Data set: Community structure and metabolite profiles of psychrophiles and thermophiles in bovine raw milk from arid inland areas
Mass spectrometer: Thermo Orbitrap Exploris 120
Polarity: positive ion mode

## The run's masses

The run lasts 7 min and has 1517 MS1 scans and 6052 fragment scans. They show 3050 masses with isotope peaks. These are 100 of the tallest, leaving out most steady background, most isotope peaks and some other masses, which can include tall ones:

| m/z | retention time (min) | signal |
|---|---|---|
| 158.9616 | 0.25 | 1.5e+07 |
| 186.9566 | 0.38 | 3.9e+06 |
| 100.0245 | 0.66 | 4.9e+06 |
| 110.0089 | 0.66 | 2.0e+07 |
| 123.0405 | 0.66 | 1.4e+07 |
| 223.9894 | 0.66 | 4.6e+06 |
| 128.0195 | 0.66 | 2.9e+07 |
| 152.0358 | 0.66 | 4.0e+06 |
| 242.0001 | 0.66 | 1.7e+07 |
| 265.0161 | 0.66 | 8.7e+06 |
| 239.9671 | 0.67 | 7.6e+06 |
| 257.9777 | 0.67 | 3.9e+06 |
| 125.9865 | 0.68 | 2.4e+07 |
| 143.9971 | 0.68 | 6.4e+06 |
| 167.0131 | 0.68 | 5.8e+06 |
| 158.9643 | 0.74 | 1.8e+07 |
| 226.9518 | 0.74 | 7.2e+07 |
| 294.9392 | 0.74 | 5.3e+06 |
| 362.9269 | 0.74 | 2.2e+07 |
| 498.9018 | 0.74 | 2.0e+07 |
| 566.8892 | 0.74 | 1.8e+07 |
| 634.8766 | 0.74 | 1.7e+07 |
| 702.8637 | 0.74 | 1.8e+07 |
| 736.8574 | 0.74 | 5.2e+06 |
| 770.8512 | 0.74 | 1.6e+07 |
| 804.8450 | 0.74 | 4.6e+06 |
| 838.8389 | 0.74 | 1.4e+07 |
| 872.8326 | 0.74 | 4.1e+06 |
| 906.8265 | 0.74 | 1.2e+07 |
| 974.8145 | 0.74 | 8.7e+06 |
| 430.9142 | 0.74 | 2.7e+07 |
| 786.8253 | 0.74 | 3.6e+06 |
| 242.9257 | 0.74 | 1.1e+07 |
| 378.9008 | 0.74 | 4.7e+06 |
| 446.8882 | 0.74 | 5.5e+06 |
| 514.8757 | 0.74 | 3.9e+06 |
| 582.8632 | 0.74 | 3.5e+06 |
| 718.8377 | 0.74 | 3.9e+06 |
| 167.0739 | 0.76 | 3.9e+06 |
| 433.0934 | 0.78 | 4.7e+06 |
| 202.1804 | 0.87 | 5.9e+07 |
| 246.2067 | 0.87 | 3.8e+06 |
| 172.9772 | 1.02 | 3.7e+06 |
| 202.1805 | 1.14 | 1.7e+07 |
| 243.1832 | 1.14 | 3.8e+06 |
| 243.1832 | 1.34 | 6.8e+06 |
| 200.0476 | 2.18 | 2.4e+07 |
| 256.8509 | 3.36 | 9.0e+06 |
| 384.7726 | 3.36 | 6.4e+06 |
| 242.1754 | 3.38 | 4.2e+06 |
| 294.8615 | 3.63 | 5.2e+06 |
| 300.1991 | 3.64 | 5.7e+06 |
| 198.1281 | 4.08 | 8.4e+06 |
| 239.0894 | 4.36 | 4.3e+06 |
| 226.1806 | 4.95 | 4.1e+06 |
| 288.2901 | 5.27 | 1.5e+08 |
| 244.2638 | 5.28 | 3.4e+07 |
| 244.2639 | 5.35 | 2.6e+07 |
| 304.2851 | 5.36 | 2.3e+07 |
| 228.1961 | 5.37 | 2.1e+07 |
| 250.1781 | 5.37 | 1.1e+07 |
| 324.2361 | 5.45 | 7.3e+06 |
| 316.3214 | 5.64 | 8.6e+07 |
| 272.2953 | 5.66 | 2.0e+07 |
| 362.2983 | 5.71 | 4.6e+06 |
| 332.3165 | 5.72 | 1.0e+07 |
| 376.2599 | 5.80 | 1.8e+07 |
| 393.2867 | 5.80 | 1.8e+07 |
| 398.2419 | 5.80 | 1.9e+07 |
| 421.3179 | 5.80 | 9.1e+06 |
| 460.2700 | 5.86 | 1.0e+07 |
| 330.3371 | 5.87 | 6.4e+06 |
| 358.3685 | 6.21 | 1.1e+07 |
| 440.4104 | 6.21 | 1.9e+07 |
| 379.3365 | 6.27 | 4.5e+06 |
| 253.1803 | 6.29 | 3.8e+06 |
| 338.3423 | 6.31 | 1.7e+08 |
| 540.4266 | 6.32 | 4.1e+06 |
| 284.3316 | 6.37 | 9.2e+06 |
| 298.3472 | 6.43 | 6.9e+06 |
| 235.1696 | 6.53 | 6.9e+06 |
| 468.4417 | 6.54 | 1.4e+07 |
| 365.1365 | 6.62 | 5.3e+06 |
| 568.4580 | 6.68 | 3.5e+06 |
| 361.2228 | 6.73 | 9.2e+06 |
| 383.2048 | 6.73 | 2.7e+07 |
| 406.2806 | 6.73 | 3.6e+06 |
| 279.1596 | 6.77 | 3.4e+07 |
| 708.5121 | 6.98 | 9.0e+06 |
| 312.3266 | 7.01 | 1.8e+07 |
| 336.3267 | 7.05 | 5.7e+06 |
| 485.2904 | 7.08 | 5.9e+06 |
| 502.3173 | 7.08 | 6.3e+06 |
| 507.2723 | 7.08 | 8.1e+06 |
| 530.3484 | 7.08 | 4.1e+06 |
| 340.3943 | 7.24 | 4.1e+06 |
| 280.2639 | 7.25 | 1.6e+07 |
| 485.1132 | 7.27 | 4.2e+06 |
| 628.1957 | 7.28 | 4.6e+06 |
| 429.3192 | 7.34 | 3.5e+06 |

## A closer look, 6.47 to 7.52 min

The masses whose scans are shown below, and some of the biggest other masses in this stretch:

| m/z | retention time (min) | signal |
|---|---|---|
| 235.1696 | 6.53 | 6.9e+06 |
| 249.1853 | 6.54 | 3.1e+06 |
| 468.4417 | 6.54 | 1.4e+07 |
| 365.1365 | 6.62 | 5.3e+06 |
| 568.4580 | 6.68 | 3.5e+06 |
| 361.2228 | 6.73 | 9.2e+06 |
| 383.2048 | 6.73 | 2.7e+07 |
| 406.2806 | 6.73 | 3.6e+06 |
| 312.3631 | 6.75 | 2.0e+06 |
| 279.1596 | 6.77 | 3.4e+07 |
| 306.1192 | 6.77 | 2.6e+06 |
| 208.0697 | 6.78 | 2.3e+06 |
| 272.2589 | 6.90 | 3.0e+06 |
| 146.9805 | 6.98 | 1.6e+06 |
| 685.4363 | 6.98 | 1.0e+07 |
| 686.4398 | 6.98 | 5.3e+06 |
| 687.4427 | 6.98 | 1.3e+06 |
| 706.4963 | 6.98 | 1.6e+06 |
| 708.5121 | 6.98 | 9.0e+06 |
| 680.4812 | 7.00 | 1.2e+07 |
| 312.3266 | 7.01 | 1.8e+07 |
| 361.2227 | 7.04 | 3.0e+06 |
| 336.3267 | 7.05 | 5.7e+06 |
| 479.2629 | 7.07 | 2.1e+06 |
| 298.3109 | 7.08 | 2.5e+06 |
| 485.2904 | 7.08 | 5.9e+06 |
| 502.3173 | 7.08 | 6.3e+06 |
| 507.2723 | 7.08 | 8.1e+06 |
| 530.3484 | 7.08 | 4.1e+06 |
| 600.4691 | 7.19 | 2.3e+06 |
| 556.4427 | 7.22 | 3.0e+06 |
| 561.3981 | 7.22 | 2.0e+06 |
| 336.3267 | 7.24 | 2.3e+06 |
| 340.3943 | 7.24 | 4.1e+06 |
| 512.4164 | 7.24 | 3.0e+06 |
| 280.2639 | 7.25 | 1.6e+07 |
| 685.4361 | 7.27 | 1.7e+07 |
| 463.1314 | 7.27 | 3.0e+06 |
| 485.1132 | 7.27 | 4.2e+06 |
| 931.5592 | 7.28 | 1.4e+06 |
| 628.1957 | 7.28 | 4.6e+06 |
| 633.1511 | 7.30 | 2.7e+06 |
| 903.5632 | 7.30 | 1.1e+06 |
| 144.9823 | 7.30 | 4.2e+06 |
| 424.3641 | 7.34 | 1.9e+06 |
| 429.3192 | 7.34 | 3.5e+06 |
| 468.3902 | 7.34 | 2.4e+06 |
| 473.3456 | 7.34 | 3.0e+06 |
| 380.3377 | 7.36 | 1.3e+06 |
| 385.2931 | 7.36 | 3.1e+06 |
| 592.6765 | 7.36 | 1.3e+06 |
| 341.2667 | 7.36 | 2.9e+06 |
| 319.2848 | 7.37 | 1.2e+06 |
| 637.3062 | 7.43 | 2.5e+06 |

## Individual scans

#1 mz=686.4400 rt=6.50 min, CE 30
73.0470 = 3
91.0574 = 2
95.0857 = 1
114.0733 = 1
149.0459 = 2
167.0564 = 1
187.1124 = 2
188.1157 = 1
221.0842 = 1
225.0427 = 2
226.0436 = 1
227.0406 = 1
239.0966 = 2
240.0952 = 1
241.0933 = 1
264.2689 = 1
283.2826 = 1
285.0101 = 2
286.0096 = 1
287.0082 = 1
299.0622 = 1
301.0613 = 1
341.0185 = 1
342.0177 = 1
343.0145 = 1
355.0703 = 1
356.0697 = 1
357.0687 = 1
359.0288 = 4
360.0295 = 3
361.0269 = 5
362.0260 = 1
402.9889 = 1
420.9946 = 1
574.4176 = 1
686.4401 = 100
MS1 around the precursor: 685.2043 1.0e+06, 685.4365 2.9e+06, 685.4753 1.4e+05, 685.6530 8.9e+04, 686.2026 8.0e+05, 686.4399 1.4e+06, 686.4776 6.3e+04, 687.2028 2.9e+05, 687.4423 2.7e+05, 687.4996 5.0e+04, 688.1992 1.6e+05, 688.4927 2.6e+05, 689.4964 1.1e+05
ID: Reads as siloxane background ion. Estimated probability 0.95.

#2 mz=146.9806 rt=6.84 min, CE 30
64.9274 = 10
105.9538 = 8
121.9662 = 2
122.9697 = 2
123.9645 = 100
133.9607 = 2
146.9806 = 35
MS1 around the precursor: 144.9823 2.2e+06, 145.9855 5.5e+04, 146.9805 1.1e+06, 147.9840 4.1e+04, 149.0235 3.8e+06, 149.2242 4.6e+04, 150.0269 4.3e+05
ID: Probably not a sample metabolite as such: magnesium adduct ion, MgC2H4N2O2Cl+. Estimated probability 0.69.

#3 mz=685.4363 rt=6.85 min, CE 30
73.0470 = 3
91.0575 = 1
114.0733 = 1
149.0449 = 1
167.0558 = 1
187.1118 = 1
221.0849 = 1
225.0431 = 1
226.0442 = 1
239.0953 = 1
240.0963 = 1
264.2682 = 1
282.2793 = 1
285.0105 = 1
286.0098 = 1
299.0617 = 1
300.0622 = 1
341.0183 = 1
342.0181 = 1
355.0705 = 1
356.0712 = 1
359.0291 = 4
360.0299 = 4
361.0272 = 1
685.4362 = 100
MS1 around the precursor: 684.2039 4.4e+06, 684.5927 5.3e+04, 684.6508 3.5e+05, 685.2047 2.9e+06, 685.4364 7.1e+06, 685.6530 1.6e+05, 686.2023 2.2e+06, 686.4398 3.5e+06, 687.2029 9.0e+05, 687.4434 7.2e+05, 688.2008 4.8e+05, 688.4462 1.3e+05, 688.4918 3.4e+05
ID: Reads as siloxane background ion. Estimated probability 0.95.

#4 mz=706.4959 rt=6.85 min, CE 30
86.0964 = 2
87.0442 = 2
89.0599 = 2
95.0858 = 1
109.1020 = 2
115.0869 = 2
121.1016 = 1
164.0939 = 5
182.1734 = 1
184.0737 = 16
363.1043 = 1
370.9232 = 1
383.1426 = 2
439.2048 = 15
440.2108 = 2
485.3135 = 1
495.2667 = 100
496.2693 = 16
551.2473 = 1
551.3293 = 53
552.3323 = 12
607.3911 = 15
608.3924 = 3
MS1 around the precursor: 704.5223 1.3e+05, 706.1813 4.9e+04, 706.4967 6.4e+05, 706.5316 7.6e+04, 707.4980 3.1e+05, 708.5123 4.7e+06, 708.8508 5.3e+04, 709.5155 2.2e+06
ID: Candidate ion formulas, none certain: C44H69NO4P+ 0.10. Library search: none.

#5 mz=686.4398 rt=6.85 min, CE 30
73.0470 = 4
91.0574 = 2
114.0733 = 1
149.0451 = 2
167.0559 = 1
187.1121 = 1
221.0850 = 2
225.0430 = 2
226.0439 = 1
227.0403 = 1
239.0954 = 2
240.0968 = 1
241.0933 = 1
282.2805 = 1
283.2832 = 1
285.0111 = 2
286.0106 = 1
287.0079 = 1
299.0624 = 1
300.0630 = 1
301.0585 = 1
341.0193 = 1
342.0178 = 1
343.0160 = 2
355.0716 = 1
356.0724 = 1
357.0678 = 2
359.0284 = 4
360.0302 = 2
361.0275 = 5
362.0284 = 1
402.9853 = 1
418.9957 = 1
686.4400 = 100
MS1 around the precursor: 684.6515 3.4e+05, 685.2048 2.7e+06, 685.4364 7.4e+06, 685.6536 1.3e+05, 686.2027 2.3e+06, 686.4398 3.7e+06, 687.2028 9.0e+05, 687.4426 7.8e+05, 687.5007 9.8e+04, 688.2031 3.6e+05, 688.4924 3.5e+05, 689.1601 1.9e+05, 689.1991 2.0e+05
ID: Reads as siloxane background ion. Estimated probability 0.95.

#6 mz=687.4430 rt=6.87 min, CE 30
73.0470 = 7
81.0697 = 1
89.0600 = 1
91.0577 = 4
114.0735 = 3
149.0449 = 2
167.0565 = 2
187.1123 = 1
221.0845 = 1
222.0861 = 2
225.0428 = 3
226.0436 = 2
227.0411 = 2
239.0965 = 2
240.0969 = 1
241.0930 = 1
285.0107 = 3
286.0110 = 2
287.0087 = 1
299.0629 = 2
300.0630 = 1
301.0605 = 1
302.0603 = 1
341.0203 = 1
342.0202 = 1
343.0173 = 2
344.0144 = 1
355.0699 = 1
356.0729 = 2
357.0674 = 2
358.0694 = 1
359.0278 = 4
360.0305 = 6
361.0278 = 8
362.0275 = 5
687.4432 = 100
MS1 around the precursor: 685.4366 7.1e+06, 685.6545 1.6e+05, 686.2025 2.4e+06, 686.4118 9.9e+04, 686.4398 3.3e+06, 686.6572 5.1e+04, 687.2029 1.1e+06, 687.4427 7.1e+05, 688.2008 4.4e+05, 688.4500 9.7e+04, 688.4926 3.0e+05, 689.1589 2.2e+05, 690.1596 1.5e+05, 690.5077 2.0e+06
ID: Small ions: 167.0565 C6H7N4O2+, 149.0449 C5H9O5+, 89.0600 C4H9O2+, 81.0697 C6H9+. Formula: undetermined. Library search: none. The spectrum may be mixed.

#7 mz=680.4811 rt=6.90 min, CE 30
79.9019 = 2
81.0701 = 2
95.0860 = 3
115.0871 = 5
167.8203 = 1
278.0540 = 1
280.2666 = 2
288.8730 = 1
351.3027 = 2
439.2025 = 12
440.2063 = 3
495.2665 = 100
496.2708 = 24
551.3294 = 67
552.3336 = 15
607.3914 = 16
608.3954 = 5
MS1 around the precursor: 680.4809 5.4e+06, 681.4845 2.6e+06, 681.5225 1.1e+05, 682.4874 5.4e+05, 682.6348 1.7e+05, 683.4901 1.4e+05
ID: Tentatively Tris(2,4-di-tert-butylphenyl)phosphate, CC(C)(C)c1ccc(OP(=O)(Oc2ccc(C(C)(C)C)cc2C(C)(C)C)Oc2ccc(C(C)(C)C)cc2C(C)(C)C)c(C(C)(C)C)c1 or a related isomer (C42H63O4P, [M+NH4]+). Estimated probability 0.65.
Peak assignments: 495.2665 C30H40O4P+ (C12H27N lost); 551.3294 C34H48O4P+ (C8H19N lost); 607.3914 C38H56O4P+ (C4H11N lost)
Candidates for C42H63O4P [M+NH4]+, with the chance of each: Tris(2,4-di-tert-butylphenyl)phosphate, CC(C)(C)c1ccc(OP(=O)(Oc2ccc(C(C)(C)C)cc2C(C)(C)C)Oc2ccc(C(C)(C)C)cc2C(C)(C)C)c(C(C)(C)C)c1 43%; tris(3,5-ditert-butylphenyl) phosphate, CC(C)(C)c1cc(OP(=O)(Oc2cc(C(C)(C)C)cc(C(C)(C)C)c2)Oc2cc(C(C)(C)C)cc(C(C)(C)C)c2)cc(C(C)(C)C)c1 5%; none of these 52%

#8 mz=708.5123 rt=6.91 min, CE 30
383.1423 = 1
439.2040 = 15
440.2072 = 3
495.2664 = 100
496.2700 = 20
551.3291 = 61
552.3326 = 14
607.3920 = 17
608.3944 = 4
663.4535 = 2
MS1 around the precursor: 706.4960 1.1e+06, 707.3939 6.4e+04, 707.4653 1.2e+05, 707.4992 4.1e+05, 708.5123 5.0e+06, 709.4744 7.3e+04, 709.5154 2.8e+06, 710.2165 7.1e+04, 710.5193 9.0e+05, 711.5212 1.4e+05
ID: Candidate ion formulas, none certain: C44H71NO4P+ 0.37. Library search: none.

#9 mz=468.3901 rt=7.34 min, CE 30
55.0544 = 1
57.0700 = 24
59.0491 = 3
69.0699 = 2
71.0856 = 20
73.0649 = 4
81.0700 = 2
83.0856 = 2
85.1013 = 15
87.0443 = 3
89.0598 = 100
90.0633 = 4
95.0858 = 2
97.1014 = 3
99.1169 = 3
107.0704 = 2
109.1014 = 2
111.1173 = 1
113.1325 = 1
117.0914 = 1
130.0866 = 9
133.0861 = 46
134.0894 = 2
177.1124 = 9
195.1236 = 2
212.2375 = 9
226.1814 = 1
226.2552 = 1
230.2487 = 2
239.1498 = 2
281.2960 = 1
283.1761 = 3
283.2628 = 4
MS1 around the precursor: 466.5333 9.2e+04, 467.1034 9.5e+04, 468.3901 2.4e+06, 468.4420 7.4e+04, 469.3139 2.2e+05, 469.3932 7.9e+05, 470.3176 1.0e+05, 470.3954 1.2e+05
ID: Tentatively Hexaethylene glycol monododecyl ether, CCCCCCCCCCCCOCCOCCOCCOCCOCCOCCO or a related isomer (C24H50O7, [M+NH4]+). Estimated probability 0.55. Likely class: Organooxygen compounds.
Peak assignments: 57.0700 C4H9+; 71.0856 C5H11+; 73.0649 C4H9O+; 85.1013 C6H13+; 212.2375 C14H30N+

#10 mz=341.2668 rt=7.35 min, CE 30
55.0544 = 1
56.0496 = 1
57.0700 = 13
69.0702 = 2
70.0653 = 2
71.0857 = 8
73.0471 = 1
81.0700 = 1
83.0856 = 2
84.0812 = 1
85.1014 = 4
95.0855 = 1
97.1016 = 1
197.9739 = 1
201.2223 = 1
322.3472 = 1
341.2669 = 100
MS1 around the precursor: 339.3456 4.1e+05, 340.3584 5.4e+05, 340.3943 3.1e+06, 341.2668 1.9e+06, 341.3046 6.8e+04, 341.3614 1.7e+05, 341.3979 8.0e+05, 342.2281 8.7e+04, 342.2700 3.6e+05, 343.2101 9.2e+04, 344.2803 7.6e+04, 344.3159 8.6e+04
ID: Small ions: 97.1016 C7H13+, 95.0855 C7H11+, 85.1014 C6H13+, 84.0812 C5H10N+, 83.0856 C6H11+, 81.0700 C6H9+, 71.0857 C5H11+, 70.0653 C4H8N+, 69.0702 C5H9+, 57.0700 C4H9+, 56.0496 C3H6N+, 55.0544 C4H7+. Formula: undetermined. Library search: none.

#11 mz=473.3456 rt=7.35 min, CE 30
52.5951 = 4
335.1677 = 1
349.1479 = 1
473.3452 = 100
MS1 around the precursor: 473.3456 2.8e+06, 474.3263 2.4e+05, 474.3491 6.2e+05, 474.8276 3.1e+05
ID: Comes out with scan 9, and together they fit one molecule, C24H50O7, as [M+NH4]+ there and [M+Na]+ here. The ion is then C24H50NaO7+.

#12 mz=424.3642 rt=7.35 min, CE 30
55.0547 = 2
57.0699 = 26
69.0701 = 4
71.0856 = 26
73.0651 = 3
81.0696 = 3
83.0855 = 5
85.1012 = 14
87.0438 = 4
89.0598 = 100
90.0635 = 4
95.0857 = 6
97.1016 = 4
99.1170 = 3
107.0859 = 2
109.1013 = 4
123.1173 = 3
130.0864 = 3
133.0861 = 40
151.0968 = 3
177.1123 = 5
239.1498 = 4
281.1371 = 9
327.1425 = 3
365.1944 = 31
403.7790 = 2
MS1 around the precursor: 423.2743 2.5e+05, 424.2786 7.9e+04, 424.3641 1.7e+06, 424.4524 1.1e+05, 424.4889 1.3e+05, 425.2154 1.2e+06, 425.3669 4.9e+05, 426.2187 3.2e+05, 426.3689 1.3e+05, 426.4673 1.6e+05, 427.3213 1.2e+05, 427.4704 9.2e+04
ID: Tentatively Laureth-5, CCCCCCCCCCCCOCCOCCOCCOCCOCCO or a related isomer (C22H46O6, [M+NH4]+). Estimated probability 0.66. Likely class: Organooxygen compounds.
Peak assignments: 57.0699 C4H9+; 71.0856 C5H11+; 83.0855 C6H11+; 85.1012 C6H13+; 87.0438 C4H7O2+; 95.0857 C7H11+; 97.1016 C7H13+

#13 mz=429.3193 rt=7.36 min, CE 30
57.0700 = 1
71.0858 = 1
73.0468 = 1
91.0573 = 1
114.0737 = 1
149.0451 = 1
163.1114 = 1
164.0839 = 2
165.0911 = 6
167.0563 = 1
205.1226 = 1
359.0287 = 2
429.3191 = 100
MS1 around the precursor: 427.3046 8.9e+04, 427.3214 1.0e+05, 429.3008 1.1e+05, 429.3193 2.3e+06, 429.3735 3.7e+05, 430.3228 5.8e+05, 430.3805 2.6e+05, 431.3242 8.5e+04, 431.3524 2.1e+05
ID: Appears at about the same time as scan 12, and together they fit one molecule, C22H46O6, as [M+NH4]+ there and [M+Na]+ here. Tentatively Laureth-5, CCCCCCCCCCCCOCCOCCOCCOCCOCCO or a related isomer (C22H46O6, [M+Na]+). Estimated probability 0.64. Likely class: Organooxygen compounds. Another ion of the same compound would help confirm this.
Peak assignments: 57.0700 C4H9+; 71.0858 C5H11+; 149.0451 C5H9O5+; 163.1114 C11H15O+; 165.0911 C10H13O2+; 429.3191 precursor

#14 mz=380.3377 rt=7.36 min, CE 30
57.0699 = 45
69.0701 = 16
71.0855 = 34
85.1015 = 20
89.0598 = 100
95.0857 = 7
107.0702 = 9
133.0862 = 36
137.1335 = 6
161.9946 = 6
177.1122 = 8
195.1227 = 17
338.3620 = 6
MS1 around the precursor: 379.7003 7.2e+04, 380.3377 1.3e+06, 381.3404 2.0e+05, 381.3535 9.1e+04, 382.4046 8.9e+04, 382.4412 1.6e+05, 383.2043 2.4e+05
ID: [M+NH4]+ of C20H42O5; probably 3,6,9,12-Tetraoxatetracosan-1-ol, CCCCCCCCCCCCOCCOCCOCCOCCO or a near isomer. Estimated probability 0.80. Likely class: Organooxygen compounds.
Peak assignments: 57.0699 C4H9+; 69.0701 C5H9+; 71.0855 C5H11+; 85.1015 C6H13+; 95.0857 C7H11+; 107.0702 C4H11O3+; 137.1335 C10H17+; 195.1227 C8H19O5+ (C12H27N lost)

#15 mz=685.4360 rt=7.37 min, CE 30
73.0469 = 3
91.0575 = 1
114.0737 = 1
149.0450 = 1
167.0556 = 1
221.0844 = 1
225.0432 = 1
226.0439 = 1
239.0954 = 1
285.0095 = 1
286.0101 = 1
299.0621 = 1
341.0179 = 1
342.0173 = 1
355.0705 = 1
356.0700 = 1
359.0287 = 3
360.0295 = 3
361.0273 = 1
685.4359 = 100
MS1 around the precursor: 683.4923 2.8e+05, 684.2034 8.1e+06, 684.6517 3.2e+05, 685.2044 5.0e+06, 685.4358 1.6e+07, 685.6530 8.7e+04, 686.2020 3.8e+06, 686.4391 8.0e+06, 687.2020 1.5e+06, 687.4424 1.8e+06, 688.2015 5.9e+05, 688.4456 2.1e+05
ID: Reads as siloxane background ion. Estimated probability 0.95.

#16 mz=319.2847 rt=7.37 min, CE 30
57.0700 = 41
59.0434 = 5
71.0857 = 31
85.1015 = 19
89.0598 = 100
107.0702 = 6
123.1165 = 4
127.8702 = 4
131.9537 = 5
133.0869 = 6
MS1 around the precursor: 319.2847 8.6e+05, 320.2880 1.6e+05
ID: Level 2: Triethylene Glycol Monododecyl Ether | C18H38O4 | [M+H]+ | CCCCCCCCCCCCOCCOCCOCCO Branching and double-bond position are not determined by this spectrum.
Peak assignments: 57.0700 C4H9+; 71.0857 C5H11+; 85.1015 C6H13+

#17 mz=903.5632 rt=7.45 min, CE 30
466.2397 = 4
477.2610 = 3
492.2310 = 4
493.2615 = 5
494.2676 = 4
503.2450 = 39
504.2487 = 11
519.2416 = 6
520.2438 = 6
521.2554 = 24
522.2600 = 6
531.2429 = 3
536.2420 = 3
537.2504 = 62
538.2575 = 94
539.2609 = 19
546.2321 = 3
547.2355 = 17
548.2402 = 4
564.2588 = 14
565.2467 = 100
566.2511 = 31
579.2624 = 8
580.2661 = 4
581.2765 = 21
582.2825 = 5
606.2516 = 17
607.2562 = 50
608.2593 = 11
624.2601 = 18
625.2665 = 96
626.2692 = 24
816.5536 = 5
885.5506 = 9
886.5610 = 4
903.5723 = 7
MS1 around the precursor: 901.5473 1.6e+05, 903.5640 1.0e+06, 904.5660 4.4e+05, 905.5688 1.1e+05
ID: Tentatively C=Cc1c(C)c2cc3nc(c4c5nc(cc6[nH]c(cc1[nH]2)c(C)c6CC)C(C)=C5C(=O)OC4(O)C(=O)OC)C(CCC(=O)OCC=C(C)CCCC(C)CCCC(C)CCCC(C)C)C3C or a related isomer (C55H74N4O7, [M+H]+). Estimated probability 0.61. Likely class: Tetrapyrroles and derivatives.
Peak assignments: 493.2615 C31H33N4O2+; 520.2438 C29H34N3O6+; 537.2504 C32H33N4O4+; 538.2575 C32H34N4O4+•; 547.2355 C33H31N4O4+; 564.2588 C30H36N4O7+•; 581.2765 C34H37N4O5+; 607.2562 C35H35N4O6+; 624.2601 C35H36N4O7+•; 625.2665 C35H37N4O7+; 903.5723 precursor

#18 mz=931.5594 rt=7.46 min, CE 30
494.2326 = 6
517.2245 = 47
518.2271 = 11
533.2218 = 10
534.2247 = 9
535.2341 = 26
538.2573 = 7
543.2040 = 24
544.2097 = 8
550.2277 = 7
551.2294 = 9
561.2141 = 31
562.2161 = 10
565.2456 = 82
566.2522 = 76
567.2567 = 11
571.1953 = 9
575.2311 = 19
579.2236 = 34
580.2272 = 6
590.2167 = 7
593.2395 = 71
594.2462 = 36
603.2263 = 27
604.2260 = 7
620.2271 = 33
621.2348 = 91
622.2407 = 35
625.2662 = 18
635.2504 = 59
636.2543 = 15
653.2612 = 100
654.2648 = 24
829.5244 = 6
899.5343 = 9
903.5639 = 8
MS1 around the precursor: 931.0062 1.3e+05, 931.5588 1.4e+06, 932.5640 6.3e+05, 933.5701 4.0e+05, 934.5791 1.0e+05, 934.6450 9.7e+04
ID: Best ion formula, uncertain: C56H75N4O8+. Estimated probability 0.54.
Peak assignments: 494.2326 C32H32NO4+; 517.2245 C32H29N4O3+; 533.2218 C34H31NO5+•; 534.2247 C29H32N3O7+; 543.2040 C33H27N4O4+; 551.2294 C32H31N4O5+; 561.2141 C33H29N4O5+; 565.2456 C33H33N4O5+; 566.2522 C30H36N3O8+; 579.2236 C33H31N4O6+; 593.2395 C34H33N4O6+; 620.2271 C35H32N4O7+•; 621.2348 C35H33N4O7+; 625.2662 C35H37N4O7+; 635.2504 C36H35N4O7+; 653.2612 C36H37N4O8+; 899.5343 C55H71N4O7+ (CH4O lost); 903.5639 C55H75N4O7+ (CO lost)
Candidates for C56H74N4O8 [M+H]+, with the chance of each: C=CC1=C(C)C2=NC1=CC1=NC(=C(CC)C1=CO)C=C1N=C3C(=C1C)C(=O)OC(OC)(C(=O)OC)C3=C1NC(=C2)C(C)C1CCC(=O)OCC=C(C)CCCC(C)CCCC(C)CCCC(C)C 16%; C=CC1=C(C)C2=NC1=CC1=NC(=C(CC)C1=CO)C=C1N=C(C(C(=O)OC)=C1C)C(C(=O)C(=O)OC)=C1NC(=C2)C(C)C1CCC(=O)OCC=C(C)CCCC(C)CCCC(C)CCCC(C)C 13%; none of these 71%

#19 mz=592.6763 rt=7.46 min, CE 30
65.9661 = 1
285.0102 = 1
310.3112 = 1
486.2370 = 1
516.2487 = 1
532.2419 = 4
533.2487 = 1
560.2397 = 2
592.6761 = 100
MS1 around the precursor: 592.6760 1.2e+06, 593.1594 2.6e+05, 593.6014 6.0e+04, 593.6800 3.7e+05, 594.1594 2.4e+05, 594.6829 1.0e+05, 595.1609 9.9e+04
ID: Reads as siloxane background ion. This scan alone may not settle the call. Estimated probability 0.93.

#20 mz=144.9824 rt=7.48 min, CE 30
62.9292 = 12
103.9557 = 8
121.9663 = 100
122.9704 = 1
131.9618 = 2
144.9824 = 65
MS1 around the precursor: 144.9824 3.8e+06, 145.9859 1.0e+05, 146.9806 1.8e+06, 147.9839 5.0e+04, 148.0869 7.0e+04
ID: Reads as inorganic or metal-containing ion. Estimated probability 0.80.

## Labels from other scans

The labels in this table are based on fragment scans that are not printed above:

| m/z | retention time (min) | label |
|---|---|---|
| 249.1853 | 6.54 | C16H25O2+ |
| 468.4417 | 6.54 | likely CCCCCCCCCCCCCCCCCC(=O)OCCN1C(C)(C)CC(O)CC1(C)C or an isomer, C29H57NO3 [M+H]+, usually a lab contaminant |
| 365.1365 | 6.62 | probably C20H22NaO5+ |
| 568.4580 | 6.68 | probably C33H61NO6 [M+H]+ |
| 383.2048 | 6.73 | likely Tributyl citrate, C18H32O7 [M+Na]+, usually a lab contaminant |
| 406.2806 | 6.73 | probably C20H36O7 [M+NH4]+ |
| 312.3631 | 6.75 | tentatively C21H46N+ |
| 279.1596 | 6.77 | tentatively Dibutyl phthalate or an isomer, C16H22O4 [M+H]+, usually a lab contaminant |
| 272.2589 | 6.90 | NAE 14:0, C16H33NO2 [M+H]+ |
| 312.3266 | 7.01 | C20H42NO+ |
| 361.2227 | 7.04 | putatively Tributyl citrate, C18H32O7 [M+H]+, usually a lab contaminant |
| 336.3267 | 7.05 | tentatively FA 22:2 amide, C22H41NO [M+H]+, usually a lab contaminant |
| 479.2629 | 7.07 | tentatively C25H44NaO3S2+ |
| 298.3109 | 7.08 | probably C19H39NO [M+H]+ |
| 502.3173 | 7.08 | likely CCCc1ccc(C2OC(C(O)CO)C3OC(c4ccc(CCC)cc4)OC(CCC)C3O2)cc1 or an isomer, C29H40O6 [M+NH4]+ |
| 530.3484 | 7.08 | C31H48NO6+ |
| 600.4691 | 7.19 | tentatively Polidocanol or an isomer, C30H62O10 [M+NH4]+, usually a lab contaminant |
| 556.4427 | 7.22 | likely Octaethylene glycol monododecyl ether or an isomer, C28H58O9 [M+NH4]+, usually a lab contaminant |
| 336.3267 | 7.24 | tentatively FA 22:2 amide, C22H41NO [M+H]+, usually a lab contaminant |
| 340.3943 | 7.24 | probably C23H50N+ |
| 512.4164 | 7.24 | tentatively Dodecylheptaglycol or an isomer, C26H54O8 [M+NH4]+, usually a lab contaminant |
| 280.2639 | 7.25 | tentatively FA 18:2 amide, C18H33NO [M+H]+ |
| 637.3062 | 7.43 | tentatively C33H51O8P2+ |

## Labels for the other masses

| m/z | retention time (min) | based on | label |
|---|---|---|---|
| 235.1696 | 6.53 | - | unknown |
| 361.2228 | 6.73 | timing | probably [M+H]+ of the molecule that gives 383.2048 (likely Tributyl citrate), usually a lab contaminant |
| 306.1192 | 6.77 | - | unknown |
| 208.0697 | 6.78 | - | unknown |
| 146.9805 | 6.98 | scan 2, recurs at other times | probably a magnesium adduct ion (perhaps background, or a peak's tail) |
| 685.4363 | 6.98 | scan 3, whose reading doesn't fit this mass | unknown |
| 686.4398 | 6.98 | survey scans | probably an isotope peak of 685.4363 |
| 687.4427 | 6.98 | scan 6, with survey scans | probably an isotope peak of 685.4363 |
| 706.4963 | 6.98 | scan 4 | unknown |
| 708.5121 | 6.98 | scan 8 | unknown |
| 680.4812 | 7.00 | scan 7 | tentatively Tris(2,4-di-tert-butylphenyl)phosphate or an isomer, C42H63O4P [M+NH4]+, usually a lab contaminant |
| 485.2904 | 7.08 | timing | probably [M+H]+ of the molecule that gives 502.3173 (C29H40O6) |
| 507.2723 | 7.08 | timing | probably [M+Na]+ of the molecule that gives 502.3173 (C29H40O6) |
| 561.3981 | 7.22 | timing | probably [M+Na]+ of the molecule that gives 556.4427 (likely Octaethylene glycol monododecyl ether or an isomer), usually a lab contaminant |
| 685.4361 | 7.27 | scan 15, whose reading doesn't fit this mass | unknown |
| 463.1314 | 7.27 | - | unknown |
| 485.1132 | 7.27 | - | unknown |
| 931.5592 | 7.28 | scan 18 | tentatively C56H75N4O8+ |
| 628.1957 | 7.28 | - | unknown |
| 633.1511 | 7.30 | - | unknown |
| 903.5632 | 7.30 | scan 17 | tentatively C=Cc1c(C)c2cc3nc(c4c5nc(cc6[nH]c(cc1[nH]2)c(C)c6CC)C(C)=C5C(=O)OC4(O)C(=O)OC)C(CCC(=O)OCC=C(C)CCCC(C)CCCC(C)CCCC(C)C)C3C or an isomer, C55H74N4O7 [M+H]+ |
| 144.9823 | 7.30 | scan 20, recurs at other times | probably an inorganic or metal-containing ion (perhaps background, or a peak's tail) |
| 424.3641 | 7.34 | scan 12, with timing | probably [M+NH4]+ of the molecule that gives 429.3192 (tentatively Laureth-5 or an isomer), usually a lab contaminant |
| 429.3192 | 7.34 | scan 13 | tentatively Laureth-5 or an isomer, C22H46O6 [M+Na]+, usually a lab contaminant |
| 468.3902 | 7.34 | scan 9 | tentatively Hexaethylene glycol monododecyl ether or an isomer, C24H50O7 [M+NH4]+, usually a lab contaminant |
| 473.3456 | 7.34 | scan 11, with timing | probably [M+Na]+ of the molecule that gives 468.3902 (tentatively Hexaethylene glycol monododecyl ether or an isomer), usually a lab contaminant |
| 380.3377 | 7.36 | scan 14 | likely 3,6,9,12-Tetraoxatetracosan-1-ol or an isomer, C20H42O5 [M+NH4]+, usually a lab contaminant |
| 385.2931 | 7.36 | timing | probably [M+Na]+ of the molecule that gives 380.3377 (likely 3,6,9,12-Tetraoxatetracosan-1-ol or an isomer), usually a lab contaminant |
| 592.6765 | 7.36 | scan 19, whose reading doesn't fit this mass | unknown |
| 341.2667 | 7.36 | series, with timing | probably [M+Na]+ of the molecule that gives 319.2848 (putatively Triethylene Glycol Monododecyl Ether or an isomer), usually a lab contaminant |
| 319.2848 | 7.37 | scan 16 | putatively Triethylene Glycol Monododecyl Ether or an isomer, C18H38O4 [M+H]+, usually a lab contaminant |

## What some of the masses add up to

- At 6.73 min, 2 masses probably come from one molecule, likely Tributyl citrate (C18H32O7), usually a lab contaminant: 383.2048 [M+Na]+ and 361.2228 [M+H]+.
- At 7.08 min, 3 masses probably come from one molecule, likely CCCc1ccc(C2OC(C(O)CO)C3OC(c4ccc(CCC)cc4)OC(CCC)C3O2)cc1 or an isomer (C29H40O6): 502.3173 [M+NH4]+, 485.2904 [M+H]+ and 507.2723 [M+Na]+.
- At 7.22 min, 2 masses probably come from one molecule, likely Octaethylene glycol monododecyl ether or an isomer (C28H58O9), usually a lab contaminant: 556.4427 [M+NH4]+ and 561.3981 [M+Na]+.
- At 7.34 min, 2 masses probably come from one molecule, tentatively Laureth-5 or an isomer (C22H46O6), usually a lab contaminant: 429.3192 [M+Na]+ and 424.3641 [M+NH4]+.
- At 7.34 min, 2 masses probably come from one molecule, tentatively Hexaethylene glycol monododecyl ether or an isomer (C24H50O7), usually a lab contaminant: 468.3902 [M+NH4]+ and 473.3456 [M+Na]+.
- At 7.36 min, 2 masses probably come from one molecule, likely 3,6,9,12-Tetraoxatetracosan-1-ol or an isomer (C20H42O5), usually a lab contaminant: 380.3377 [M+NH4]+ and 385.2931 [M+Na]+.
- At 7.37 min, 2 masses probably come from one molecule, putatively Triethylene Glycol Monododecyl Ether or an isomer (C18H38O4), usually a lab contaminant: 319.2848 [M+H]+ and 341.2667 [M+Na]+.